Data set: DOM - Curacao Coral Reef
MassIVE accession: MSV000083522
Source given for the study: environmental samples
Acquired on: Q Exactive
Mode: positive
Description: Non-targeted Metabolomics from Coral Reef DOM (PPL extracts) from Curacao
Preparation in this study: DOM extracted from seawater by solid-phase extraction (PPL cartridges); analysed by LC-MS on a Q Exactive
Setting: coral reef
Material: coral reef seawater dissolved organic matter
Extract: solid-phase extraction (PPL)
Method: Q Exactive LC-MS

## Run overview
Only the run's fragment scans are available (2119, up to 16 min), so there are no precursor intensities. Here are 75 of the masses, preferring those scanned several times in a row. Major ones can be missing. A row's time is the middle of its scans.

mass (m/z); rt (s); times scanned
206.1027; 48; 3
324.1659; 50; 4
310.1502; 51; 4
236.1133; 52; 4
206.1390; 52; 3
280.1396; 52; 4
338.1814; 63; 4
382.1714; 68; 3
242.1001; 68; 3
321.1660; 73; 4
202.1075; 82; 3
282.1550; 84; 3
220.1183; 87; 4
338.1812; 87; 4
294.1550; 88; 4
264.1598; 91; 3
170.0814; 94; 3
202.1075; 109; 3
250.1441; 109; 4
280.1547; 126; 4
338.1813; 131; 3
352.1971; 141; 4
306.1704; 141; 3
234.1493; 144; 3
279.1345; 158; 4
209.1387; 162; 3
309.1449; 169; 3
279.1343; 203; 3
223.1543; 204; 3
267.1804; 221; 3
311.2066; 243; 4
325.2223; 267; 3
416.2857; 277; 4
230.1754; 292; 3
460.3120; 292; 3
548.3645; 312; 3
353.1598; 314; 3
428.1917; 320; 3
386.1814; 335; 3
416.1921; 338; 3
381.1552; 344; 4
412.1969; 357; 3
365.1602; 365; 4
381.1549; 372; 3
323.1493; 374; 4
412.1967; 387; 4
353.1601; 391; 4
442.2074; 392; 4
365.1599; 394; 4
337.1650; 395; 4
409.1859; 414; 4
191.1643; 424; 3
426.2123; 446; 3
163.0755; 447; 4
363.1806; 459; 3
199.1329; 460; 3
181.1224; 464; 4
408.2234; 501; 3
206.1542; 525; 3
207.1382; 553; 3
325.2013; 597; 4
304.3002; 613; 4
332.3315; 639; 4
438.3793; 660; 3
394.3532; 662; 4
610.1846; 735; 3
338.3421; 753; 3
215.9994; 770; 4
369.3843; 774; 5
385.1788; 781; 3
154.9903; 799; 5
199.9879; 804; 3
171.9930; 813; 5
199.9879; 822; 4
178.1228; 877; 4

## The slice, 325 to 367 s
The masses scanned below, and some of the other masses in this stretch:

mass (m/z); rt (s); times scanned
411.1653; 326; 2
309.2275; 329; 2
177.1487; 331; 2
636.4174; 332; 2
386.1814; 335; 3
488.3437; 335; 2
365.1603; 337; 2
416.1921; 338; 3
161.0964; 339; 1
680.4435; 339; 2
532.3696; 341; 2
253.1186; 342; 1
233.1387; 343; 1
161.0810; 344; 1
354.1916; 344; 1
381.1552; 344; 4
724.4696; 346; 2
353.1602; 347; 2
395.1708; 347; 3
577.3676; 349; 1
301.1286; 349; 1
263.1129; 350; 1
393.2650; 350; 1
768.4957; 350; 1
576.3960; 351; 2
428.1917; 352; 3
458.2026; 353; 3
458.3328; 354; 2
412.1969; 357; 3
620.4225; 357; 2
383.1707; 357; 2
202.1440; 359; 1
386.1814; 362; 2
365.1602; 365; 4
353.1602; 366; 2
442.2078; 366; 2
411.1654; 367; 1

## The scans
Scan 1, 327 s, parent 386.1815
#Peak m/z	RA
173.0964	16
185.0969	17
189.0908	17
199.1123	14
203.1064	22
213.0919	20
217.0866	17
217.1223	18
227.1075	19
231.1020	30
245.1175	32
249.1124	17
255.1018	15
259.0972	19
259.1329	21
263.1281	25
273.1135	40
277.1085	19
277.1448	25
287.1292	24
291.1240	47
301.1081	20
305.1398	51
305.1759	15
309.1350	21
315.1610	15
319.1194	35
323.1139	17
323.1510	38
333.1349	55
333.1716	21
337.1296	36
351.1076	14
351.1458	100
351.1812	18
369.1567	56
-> Ion C18H28NO8+, likely [M+NH4]+ of C18H24O8; structure open.

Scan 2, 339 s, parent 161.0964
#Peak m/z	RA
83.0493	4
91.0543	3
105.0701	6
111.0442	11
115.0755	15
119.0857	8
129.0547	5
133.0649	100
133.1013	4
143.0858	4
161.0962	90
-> Composition C11H13O+; not identified further. Confidence 1.00.
Assigned peaks:
  161.0962 C11H13O+ (precursor)
  133.0649 C9H9O+ (C2H4 lost)
  119.0857 C9H11+ (C2H2O lost)
  105.0701 C8H9+ (C3H4O lost)

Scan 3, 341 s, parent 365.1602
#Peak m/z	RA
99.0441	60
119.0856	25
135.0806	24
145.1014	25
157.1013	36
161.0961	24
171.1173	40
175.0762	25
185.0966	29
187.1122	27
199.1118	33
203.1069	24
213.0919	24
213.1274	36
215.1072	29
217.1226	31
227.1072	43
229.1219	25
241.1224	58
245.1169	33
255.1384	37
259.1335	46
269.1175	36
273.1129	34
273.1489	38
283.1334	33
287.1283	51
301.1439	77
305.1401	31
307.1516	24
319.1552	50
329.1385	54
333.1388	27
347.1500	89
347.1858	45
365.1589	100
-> Ion C19H25O7+, likely [M+H]+ of C19H24O7; structure open. Confidence 0.94.
Assigned peaks:
  365.1589 C19H25O7+ (precursor)
  347.1500 C19H23O6+ (H2O lost)
  329.1385 C19H21O5+ (2 H2O lost)
  319.1552 C18H23O5+ (CH2O2 lost)
  301.1439 C18H21O4+ (CH2O2 + H2O lost)
  287.1283 C17H19O4+ (C2H6O3 lost)
  283.1334 C18H19O3+
  273.1489 C17H21O3+ (C2H4O4 lost)
  273.1129 C16H17O4+ (C3H8O3 lost)
  269.1175 C17H17O3+
  259.1335 C16H19O3+
  255.1384 C17H19O2+
  245.1169 C15H17O3+
  241.1224 C16H17O2+
  229.1219 C15H17O2+
  227.1072 C15H15O2+
  217.1226 C14H17O2+
  215.1072 C14H15O2+
  213.1274 C15H17O+
  213.0919 C14H13O2+
  203.1069 C13H15O2+
  199.1118 C14H15O+
  187.1122 C13H15O+
  185.0966 C13H13O+
  175.0762 C11H11O2+
  171.1173 C13H15+
  161.0961 C11H13O+
  157.1013 C12H13+
  145.1014 C11H13+
  135.0806 C9H11O+
  119.0856 C9H11+
  99.0441 C5H7O2+

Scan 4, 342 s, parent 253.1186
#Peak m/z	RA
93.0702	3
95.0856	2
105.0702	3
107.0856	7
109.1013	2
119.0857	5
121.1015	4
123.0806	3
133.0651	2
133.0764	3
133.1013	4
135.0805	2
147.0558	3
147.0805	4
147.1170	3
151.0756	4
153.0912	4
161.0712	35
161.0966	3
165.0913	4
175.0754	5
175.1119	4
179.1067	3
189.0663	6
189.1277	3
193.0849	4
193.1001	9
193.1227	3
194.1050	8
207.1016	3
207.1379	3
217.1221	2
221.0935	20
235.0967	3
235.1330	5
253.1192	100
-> Ion C12H17N2O4+, likely [M+H]+ of C12H16N2O4; structure open. Confidence 0.95.
Chance of each structure for C12H16N2O4 [M+H]+:
  methyl 3-[5-(3-methoxy-3-oxopropyl)pyrazin-2-yl]propanoate, COC(=O)CCc1cnc(CCC(=O)OC)cn1: 11%
  none of these: 89%
Assigned peaks:
  253.1192 C12H17N2O4+ (precursor)
  194.1050 C10H14N2O2+•
  189.0663 C10H9N2O2+
  179.1067 C11H15O2+ (CH2N2O2 lost)
  175.0754 C11H11O2+ (CH6N2O2 lost)
  165.0913 C10H13O2+ (C2H4N2O2 lost)
  161.0966 C11H13O+ (CH4N2O3 lost)
  161.0712 C9H9N2O+ (C3H8O3 lost)
  153.0912 C9H13O2+
  151.0756 C9H11O2+
  147.1170 C11H15+
  147.0805 C10H11O+
  147.0558 C8H7N2O+
  135.0805 C9H11O+
  133.1013 C10H13+
  133.0764 C8H9N2+
  133.0651 C9H9O+
  123.0806 C8H11O+
  121.1015 C9H13+
  119.0857 C9H11+
  109.1013 C8H13+
  107.0856 C8H11+
  105.0702 C8H9+
  95.0856 C7H11+
  93.0702 C7H9+

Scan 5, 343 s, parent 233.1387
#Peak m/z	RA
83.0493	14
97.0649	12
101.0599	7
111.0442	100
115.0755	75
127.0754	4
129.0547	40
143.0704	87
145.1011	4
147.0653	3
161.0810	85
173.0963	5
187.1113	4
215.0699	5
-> Ion C11H21O5+, likely [M+H]+ of C11H20O5; structure open. Confidence 0.98. Class: Hydroxy acids and derivatives.
Chance of each structure for C11H20O5 [M+H]+:
  6-O-(4-hydroxybutyl) 1-O-methyl hexanedioate, COC(=O)CCCCC(=O)OCCCCO: 15%
  7-(4-hydroxybutoxy)-7-oxoheptanoic acid, O=C(O)CCCCCC(=O)OCCCCO: 9%
  7-(3-hydroxybutoxy)-7-oxoheptanoic acid, CC(O)CCOC(=O)CCCCCC(=O)O: 4%
  none of these: 72%
Assigned peaks:
  161.0810 C7H13O4+ (C4H8O lost)
  143.0704 C7H11O3+ (C4H10O2 lost)
  129.0547 C6H9O3+
  115.0755 C6H11O2+
  111.0442 C6H7O2+
  101.0599 C5H9O2+
  97.0649 C6H9O+
  83.0493 C5H7O+

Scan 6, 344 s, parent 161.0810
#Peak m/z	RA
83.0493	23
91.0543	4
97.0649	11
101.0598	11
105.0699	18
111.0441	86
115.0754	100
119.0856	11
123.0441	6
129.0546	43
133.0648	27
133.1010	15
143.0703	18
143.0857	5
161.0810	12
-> Composition C7H13O4+; not identified further. Confidence 1.00.
Assigned peaks:
  161.0810 C7H13O4+ (precursor)
  143.0703 C7H11O3+ (H2O lost)
  129.0546 C6H9O3+ (CH4O lost)
  115.0754 C6H11O2+ (CH2O2 lost)
  111.0441 C6H7O2+
  101.0598 C5H9O2+ (C2H4O2 lost)
  97.0649 C6H9O+ (CH2O2 + H2O lost)
  83.0493 C5H7O+ (C2H6O3 lost)

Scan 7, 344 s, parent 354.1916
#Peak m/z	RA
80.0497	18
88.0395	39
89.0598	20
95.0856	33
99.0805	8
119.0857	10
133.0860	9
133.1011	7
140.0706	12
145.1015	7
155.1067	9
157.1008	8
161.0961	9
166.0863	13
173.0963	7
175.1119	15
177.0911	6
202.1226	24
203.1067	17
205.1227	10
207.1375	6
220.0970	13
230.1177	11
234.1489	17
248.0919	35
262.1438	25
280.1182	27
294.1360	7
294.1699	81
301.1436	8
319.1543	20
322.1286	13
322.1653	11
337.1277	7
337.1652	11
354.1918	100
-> Ion C18H28NO6+, likely [M+H]+ of C18H27NO6; structure open. Confidence 0.93.
Chance of each structure for C18H27NO6 [M+H]+:
  COC(=O)CC1C(C(C)=CC=CC(C)C(=O)OC)CNC1C(=O)OC (in silico): 14%
  none of these: 86%
Assigned peaks:
  354.1918 C18H28NO6+ (precursor)
  337.1652 C18H25O6+ (NH3 lost)
  322.1653 C17H24NO5+ (CH4O lost)
  319.1543 C18H23O5+ (H2O + NH3 lost)
  301.1436 C18H21O4+ (2 H2O + NH3 lost)
  294.1699 C16H24NO4+ (C2H4O2 lost)
  280.1182 C14H18NO5+ (C4H10O lost)
  262.1438 C15H20NO3+ (C3H8O3 lost)
  234.1489 C14H20NO2+
  220.0970 C12H14NO3+
  207.1375 C13H19O2+
  205.1227 C13H17O2+
  203.1067 C13H15O2+
  202.1226 C13H16NO+
  177.0911 C11H13O2+
  175.1119 C12H15O+
  173.0963 C12H13O+
  166.0863 C9H12NO2+
  161.0961 C11H13O+
  157.1008 C12H13+
  155.1067 C9H15O2+
  145.1015 C11H13+
  140.0706 C7H10NO2+
  133.1011 C10H13+
  133.0860 C6H13O3+
  119.0857 C9H11+
  99.0805 C6H11O+
  95.0856 C7H11+
  89.0598 C4H9O2+
  88.0395 C3H6NO2+
  80.0497 C5H6N+

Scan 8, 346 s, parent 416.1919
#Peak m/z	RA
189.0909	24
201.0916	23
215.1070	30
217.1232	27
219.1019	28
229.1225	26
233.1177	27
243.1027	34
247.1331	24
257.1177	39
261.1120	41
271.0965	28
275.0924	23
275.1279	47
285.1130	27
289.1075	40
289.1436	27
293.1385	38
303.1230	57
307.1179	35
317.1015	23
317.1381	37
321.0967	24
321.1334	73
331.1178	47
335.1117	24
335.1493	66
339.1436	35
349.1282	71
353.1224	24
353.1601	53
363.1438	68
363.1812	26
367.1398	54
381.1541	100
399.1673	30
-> Ion C19H30NO9+, likely [M+NH4]+ of C19H26O9; structure open. Confidence 0.97.
Assigned peaks:
  381.1541 C19H25O8+ (H2O + NH3 lost)
  367.1398 C18H23O8+
  363.1438 C19H23O7+ (2 H2O + NH3 lost)
  353.1601 C18H25O7+ (CH5NO2 lost)
  353.1224 C17H21O8+
  349.1282 C18H21O7+
  339.1436 C17H23O7+ (C2H7NO2 lost)
  335.1493 C18H23O6+
  335.1117 C17H19O7+
  331.1178 C18H19O6+
  321.1334 C17H21O6+
  321.0967 C16H17O7+
  317.1381 C18H21O5+
  317.1015 C17H17O6+
  307.1179 C16H19O6+
  303.1230 C17H19O5+
  293.1385 C16H21O5+
  289.1436 C17H21O4+
  289.1075 C16H17O5+
  285.1130 C17H17O4+
  275.1279 C16H19O4+
  271.0965 C16H15O4+
  257.1177 C16H17O3+
  247.1331 C15H19O3+
  233.1177 C14H17O3+
  219.1019 C13H15O3+
  217.1232 C14H17O2+
  215.1070 C14H15O2+
  201.0916 C13H13O2+
  189.0909 C12H13O2+

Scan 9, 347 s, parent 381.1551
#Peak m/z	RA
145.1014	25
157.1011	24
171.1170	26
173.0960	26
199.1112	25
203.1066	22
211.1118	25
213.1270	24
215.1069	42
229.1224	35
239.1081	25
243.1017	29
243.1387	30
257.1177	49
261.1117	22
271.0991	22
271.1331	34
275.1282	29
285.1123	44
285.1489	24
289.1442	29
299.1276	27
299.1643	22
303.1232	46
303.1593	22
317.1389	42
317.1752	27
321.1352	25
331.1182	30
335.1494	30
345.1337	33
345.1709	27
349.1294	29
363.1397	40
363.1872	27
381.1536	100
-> Ion C19H25O8+, likely [M+H]+ of C19H24O8; structure open. Confidence 0.92.
Assigned peaks:
  381.1536 C19H25O8+ (precursor)
  349.1294 C18H21O7+ (CH4O lost)
  345.1337 C19H21O6+ (2 H2O lost)
  335.1494 C18H23O6+ (CH2O2 lost)
  331.1182 C18H19O6+
  317.1389 C18H21O5+ (CH2O2 + H2O lost)
  303.1593 C18H23O4+ (CH2O4 lost)
  303.1232 C17H19O5+ (C2H6O3 lost)
  299.1276 C18H19O4+
  289.1442 C17H21O4+ (C2H4O4 lost)
  285.1489 C18H21O3+ (CH4O5 lost)
  285.1123 C17H17O4+
  275.1282 C16H19O4+
  271.1331 C17H19O3+
  261.1117 C15H17O4+
  257.1177 C16H17O3+
  243.1387 C16H19O2+
  243.1017 C15H15O3+
  229.1224 C15H17O2+
  215.1069 C14H15O2+
  213.1270 C15H17O+
  211.1118 C15H15O+
  203.1066 C13H15O2+
  199.1112 C14H15O+
  173.0960 C12H13O+
  171.1170 C13H15+
  157.1011 C12H13+
  145.1014 C11H13+

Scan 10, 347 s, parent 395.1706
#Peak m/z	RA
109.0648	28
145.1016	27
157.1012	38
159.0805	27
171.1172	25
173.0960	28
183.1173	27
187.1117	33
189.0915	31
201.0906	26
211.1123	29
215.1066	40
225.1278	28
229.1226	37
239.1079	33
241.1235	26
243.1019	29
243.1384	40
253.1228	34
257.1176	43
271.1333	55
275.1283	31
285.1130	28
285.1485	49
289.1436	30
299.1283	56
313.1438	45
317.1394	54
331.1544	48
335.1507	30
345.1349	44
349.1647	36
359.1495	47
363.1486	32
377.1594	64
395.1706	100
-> Composition C20H27O8+; not identified further. Confidence 1.00.
Assigned peaks:
  395.1706 C20H27O8+ (precursor)
  377.1594 C20H25O7+ (H2O lost)
  359.1495 C20H23O6+ (2 H2O lost)
  349.1647 C19H25O6+ (CH2O2 lost)
  331.1544 C19H23O5+ (CH2O2 + H2O lost)
  317.1394 C18H21O5+ (C2H6O3 lost)
  313.1438 C19H21O4+
  299.1283 C18H19O4+
  289.1436 C17H21O4+
  285.1485 C18H21O3+
  285.1130 C17H17O4+
  275.1283 C16H19O4+
  271.1333 C17H19O3+
  257.1176 C16H17O3+
  253.1228 C17H17O2+
  243.1384 C16H19O2+
  243.1019 C15H15O3+
  229.1226 C15H17O2+
  225.1278 C16H17O+
  215.1066 C14H15O2+
  211.1123 C15H15O+
  201.0906 C13H13O2+
  189.0915 C12H13O2+
  187.1117 C13H15O+
  183.1173 C14H15+
  173.0960 C12H13O+
  171.1172 C13H15+
  159.0805 C11H11O+
  157.1012 C12H13+
  145.1016 C11H13+
  109.0648 C7H9O+

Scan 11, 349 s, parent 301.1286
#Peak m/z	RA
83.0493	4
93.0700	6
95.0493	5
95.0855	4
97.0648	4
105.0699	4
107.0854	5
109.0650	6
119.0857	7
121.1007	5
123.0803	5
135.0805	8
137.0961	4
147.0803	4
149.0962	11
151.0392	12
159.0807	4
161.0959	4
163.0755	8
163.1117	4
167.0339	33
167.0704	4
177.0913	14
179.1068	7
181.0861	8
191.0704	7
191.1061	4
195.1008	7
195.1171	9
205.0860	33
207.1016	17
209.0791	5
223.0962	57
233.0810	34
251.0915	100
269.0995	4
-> Ion C14H21O7+, likely [M+H]+ of C14H20O7; structure open. Confidence 0.95.
Assigned peaks:
  251.0915 C13H15O5+
  233.0810 C13H13O4+
  223.0962 C12H15O4+ (C2H6O3 lost)
  207.1016 C12H15O3+ (C2H6O4 lost)
  205.0860 C12H13O3+
  195.1008 C11H15O3+
  191.0704 C11H11O3+
  181.0861 C10H13O3+
  179.1068 C11H15O2+
  177.0913 C11H13O2+
  167.0704 C9H11O3+
  167.0339 C8H7O4+
  163.0755 C10H11O2+
  161.0959 C11H13O+
  151.0392 C8H7O3+
  149.0962 C10H13O+
  137.0961 C9H13O+
  135.0805 C9H11O+
  123.0803 C8H11O+
  121.1007 C9H13+
  119.0857 C9H11+
  109.0650 C7H9O+
  107.0854 C8H11+
  95.0493 C6H7O+
  93.0700 C7H9+

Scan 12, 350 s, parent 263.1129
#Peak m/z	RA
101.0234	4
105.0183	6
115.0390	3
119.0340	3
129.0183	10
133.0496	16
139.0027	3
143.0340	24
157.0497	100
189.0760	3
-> Ion C11H19O7+, likely [M+H]+ of C11H18O7; structure open. Confidence 1.00. Class: Carboxylic acids and derivatives.
Assigned peaks:
  157.0497 C7H9O4+
  143.0340 C6H7O4+
  133.0496 C5H9O4+
  129.0183 C5H5O4+
  105.0183 C3H5O4+
  101.0234 C4H5O3+

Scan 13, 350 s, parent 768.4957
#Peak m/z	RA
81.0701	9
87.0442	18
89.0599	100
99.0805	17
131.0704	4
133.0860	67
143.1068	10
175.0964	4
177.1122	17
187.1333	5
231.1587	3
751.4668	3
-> Ion C34H74NO17+, likely [M+NH4]+ of C34H70O17; structure open. Confidence 0.92. Class: Organooxygen compounds.
Chance of each structure for C34H70O17 [M+NH4]+:
  CCC(CO)(COCCOCCOCCOCCOCCOCCOCCO)COCCOCCOCCOCCOCCOCCOCCO (in silico): 7%
  CCC(COCCOCCOCCOCCO)(COCCOCCOCCOCCOCCO)COCCOCCOCCOCCOCCO (in silico): 4%
  none of these: 89%
Assigned peaks:
  187.1333 C10H19O3+
  177.1122 C8H17O4+
  143.1068 C8H15O2+
  133.0860 C6H13O3+
  131.0704 C6H11O3+
  99.0805 C6H11O+
  89.0599 C4H9O2+
  87.0442 C4H7O2+
  81.0701 C6H9+

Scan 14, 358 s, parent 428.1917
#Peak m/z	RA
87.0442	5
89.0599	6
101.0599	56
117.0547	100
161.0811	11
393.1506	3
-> Ion C20H30NO9+, likely [M+NH4]+ of C20H26O9; structure open. A better scan would help confirm this. Confidence 0.73.
Assigned peaks:
  161.0811 C7H13O4+
  117.0547 C5H9O3+
  101.0599 C5H9O2+
  89.0599 C4H9O2+
  87.0442 C4H7O2+

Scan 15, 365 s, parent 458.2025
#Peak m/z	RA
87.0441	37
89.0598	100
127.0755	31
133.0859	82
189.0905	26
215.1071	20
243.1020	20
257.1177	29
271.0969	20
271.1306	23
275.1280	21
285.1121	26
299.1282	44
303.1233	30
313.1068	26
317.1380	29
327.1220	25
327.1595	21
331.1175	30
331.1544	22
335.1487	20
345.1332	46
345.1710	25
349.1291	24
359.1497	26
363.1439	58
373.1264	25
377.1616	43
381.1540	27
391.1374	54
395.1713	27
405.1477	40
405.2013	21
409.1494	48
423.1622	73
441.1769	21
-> Ion C21H32NO10+, likely [M+NH4]+ of C21H28O10; structure open. Confidence 0.95.
Assigned peaks:
  441.1769 C21H29O10+ (NH3 lost)
  409.1494 C20H25O9+
  395.1713 C20H27O8+ (CH5NO2 lost)
  391.1374 C20H23O8+
  381.1540 C19H25O8+ (C2H7NO2 lost)
  363.1439 C19H23O7+
  359.1497 C20H23O6+
  349.1291 C18H21O7+
  345.1710 C20H25O5+
  345.1332 C19H21O6+
  335.1487 C18H23O6+
  331.1544 C19H23O5+
  331.1175 C18H19O6+
  327.1595 C20H23O4+
  327.1220 C19H19O5+
  317.1380 C18H21O5+
  313.1068 C18H17O5+
  299.1282 C18H19O4+
  275.1280 C16H19O4+
  243.1020 C15H15O3+
  215.1071 C14H15O2+
  189.0905 C12H13O2+
  133.0859 C6H13O3+
  127.0755 C7H11O2+
  89.0598 C4H9O2+
  87.0441 C4H7O2+

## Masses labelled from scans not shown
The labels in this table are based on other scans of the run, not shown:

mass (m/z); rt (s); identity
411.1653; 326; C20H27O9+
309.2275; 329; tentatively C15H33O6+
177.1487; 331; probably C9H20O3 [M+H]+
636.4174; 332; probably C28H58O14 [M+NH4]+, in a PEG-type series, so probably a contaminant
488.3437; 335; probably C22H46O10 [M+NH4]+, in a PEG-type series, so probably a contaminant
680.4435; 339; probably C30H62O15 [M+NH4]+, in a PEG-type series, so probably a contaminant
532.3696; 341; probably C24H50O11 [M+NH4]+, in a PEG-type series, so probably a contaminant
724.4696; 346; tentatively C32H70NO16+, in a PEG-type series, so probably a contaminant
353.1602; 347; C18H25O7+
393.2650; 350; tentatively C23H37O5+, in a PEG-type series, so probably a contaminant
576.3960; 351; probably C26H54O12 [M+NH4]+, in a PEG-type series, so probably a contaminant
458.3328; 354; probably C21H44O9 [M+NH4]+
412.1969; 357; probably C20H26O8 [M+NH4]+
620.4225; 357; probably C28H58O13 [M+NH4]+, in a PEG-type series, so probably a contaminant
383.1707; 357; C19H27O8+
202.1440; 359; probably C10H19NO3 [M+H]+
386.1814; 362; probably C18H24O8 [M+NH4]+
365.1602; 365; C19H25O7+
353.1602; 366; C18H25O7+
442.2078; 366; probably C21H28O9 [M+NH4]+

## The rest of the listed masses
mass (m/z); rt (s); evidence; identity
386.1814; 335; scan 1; probably C18H24O8 [M+NH4]+
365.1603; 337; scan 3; probably C19H24O7 [M+H]+
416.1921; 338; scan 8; probably C19H26O9 [M+NH4]+
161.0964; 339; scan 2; C11H13O+
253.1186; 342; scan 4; probably C12H16N2O4 [M+H]+
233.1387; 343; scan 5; probably C11H20O5 [M+H]+
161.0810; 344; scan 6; C7H13O4+
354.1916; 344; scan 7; probably C18H27NO6 [M+H]+
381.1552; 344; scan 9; probably C19H24O8 [M+H]+
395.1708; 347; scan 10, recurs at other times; C20H27O8+ (perhaps background, or a peak's tail)
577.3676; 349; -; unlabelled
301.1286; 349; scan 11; probably C14H20O7 [M+H]+
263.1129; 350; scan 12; probably C11H18O7 [M+H]+
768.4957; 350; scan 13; probably C34H70O17 [M+NH4]+, in a PEG-type series, so probably a contaminant
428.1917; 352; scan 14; probably C20H26O9 [M+NH4]+
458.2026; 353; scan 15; probably C21H28O10 [M+NH4]+
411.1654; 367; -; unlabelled